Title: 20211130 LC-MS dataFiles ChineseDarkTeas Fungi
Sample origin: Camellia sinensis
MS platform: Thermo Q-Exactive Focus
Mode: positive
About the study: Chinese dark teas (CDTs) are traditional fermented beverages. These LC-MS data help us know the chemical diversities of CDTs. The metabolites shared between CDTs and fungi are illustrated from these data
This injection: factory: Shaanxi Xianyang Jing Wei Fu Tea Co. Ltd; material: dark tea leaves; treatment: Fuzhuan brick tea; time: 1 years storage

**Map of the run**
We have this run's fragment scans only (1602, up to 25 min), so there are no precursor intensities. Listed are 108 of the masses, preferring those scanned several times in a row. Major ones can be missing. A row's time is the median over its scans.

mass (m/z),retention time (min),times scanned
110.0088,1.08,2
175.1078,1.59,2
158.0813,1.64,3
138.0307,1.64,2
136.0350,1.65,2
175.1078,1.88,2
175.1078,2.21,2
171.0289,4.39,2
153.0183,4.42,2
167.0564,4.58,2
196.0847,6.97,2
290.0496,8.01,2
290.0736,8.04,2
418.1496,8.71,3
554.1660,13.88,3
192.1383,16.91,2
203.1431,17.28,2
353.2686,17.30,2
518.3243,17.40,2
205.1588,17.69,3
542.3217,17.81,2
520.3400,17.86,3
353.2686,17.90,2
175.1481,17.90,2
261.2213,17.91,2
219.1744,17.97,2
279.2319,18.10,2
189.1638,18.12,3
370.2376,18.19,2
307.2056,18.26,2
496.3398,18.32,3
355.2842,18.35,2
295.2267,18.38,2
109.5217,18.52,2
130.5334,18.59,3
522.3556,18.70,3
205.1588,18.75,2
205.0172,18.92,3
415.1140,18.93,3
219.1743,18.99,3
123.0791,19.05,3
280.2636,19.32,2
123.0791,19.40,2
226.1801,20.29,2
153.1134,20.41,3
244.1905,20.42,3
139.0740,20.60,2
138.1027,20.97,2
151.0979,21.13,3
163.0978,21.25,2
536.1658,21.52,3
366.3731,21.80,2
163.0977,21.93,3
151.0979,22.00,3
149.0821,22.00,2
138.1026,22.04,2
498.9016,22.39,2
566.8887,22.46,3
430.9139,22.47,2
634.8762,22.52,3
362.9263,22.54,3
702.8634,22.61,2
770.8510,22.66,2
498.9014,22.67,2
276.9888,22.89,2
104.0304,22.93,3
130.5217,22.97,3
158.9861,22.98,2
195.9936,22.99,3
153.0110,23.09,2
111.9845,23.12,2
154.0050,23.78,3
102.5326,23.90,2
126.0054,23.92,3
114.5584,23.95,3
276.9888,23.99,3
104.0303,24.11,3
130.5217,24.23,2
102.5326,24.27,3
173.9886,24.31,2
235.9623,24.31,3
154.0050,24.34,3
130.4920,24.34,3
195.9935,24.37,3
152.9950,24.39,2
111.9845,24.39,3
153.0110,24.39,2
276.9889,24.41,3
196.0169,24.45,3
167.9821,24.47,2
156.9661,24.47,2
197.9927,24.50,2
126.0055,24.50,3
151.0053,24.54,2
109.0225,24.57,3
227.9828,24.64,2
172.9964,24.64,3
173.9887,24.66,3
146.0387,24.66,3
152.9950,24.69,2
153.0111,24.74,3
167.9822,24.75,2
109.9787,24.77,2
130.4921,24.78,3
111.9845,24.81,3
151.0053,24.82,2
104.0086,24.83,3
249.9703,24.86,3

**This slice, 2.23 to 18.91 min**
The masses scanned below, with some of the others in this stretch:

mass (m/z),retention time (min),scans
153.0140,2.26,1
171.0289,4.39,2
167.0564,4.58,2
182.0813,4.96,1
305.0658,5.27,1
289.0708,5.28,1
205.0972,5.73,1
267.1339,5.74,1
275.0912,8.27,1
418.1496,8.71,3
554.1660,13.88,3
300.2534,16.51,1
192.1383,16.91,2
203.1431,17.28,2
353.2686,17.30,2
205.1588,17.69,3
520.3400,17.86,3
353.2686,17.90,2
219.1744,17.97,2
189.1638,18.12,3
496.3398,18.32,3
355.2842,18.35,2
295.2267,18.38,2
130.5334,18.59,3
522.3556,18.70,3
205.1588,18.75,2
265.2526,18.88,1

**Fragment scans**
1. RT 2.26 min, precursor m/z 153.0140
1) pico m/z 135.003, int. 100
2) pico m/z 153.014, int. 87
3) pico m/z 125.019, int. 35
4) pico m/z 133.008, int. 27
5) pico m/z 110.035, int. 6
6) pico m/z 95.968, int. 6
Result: Mass differences fit H2O to 135.003, HF to 133.008, CO to 125.019.

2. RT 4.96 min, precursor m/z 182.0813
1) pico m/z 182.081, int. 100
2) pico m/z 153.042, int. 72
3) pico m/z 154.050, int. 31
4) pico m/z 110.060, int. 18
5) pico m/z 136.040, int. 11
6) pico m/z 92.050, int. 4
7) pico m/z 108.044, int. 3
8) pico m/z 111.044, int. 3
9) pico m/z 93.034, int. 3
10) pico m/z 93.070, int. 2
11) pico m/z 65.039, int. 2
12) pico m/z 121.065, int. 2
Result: C9H12NO3+; most likely C9H11NO3 as [M+H]+. No structure assigned.

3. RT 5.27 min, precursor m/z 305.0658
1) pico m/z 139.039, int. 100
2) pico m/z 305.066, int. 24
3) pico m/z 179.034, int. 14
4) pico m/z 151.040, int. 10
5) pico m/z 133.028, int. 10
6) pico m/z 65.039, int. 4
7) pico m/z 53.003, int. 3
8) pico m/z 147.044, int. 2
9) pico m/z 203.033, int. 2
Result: Level 3: related to the [M+H]+ ion of teadenol A, C=C1C=C(C(=O)O)OC2Cc3c(O)cc(O)cc3OC12, with +CO (+27.9949 Da). Formula C15H12O7, [M+H]+. The link is tentative.

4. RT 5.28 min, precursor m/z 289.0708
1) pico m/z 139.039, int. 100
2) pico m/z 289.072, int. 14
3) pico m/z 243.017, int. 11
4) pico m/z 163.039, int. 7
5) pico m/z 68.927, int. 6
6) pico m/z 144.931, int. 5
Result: The ion is C15H13O6+.
Ranked candidates:
- 0.11 Epigallocatechin, Oc1cc(O)c2c(c1)OC(c1cc(O)c(O)c(O)c1)C(O)C2 as [M+H-H2O]+
- 0.03 O=C1C=CC(C2Oc3cc(O)cc(O)c3CC2O)=CC1=O as [M+H]+
- 0.86 something else

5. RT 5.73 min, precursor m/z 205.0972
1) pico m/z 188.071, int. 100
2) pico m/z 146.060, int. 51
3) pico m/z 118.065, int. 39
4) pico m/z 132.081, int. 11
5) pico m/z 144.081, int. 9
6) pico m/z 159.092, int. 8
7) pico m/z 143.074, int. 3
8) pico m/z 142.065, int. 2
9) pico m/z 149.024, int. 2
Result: Neutral formula C11H12N2O2 ([M+H]+); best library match Tryptophan, SMILES O=C(O)C(N)Cc1c[nH]c2ccccc12. The isomer O=C(O)CNCc1c[nH]c2ccccc12 fits about as well.

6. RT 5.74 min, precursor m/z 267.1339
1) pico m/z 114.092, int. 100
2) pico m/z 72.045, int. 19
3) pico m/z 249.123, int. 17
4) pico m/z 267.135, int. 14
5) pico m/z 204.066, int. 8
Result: C13H19N2O4+; most likely C13H18N2O4 as [M+H]+. No structure assigned.

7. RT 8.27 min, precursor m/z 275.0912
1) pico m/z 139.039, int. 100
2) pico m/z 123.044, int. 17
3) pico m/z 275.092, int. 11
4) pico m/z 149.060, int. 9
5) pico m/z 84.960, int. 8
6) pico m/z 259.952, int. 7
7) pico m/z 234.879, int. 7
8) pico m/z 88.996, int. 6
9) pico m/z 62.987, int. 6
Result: C15H15O5+; most likely C15H14O5 as [M+H]+. No structure assigned.
Ranked candidates for C15H14O5 [M+H]+:
- 0.13 Luteoliflavan, Oc1cc(O)c2c(c1)OC(c1ccc(O)c(O)c1)CC2
- 0.03 Afzelechin, Oc1ccc(C2Oc3cc(O)cc(O)c3CC2O)cc1
- 0.84 something else

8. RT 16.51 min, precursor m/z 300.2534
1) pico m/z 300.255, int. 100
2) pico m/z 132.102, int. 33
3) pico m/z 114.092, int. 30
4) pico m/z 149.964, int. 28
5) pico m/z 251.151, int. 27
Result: C17H34NO3+; most likely C17H33NO3 as [M+H]+. No structure assigned.
Ranked candidates for C17H33NO3 [M+H]+:
- 0.36 6-(undecanoylamino)hexanoic acid, CCCCCCCCCCC(=O)NCCCCCC(=O)O
- 0.64 something else

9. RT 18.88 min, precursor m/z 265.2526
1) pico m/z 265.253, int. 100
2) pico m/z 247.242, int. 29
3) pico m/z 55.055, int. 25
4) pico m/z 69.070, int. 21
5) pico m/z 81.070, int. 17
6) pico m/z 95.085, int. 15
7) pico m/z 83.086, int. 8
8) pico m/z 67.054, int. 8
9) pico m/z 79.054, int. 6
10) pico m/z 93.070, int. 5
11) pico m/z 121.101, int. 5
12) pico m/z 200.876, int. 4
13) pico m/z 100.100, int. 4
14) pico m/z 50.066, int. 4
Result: Mass differences fit H2O to 247.242. Ion formula probably C18H33O+. This spectrum alone may not be enough to confirm it.

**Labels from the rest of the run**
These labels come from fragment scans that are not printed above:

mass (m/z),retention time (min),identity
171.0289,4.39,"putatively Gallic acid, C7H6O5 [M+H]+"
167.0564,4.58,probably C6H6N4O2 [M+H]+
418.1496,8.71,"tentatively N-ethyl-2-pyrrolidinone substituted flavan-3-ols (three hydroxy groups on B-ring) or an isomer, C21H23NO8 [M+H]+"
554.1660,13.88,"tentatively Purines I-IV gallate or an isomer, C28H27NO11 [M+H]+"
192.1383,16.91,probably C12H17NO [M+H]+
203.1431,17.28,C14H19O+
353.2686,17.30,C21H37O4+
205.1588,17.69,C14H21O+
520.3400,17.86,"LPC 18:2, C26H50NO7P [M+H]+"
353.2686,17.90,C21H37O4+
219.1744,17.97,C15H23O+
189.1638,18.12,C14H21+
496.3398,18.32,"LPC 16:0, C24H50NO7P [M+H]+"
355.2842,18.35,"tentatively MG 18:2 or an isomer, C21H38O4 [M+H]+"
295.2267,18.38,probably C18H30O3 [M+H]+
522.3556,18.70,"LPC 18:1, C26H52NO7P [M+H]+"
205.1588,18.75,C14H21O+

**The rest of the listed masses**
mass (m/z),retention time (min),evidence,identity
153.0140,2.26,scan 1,not assigned
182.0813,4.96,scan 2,probably C9H11NO3 [M+H]+
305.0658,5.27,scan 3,probably C15H12O7 [M+H]+
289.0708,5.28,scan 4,C15H13O6+
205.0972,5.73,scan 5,"putatively Tryptophan or an isomer, C11H12N2O2 [M+H]+"
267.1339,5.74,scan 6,probably C13H18N2O4 [M+H]+
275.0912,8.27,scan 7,probably C15H14O5 [M+H]+
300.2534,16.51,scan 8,probably C17H33NO3 [M+H]+
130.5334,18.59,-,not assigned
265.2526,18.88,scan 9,tentatively C18H33O+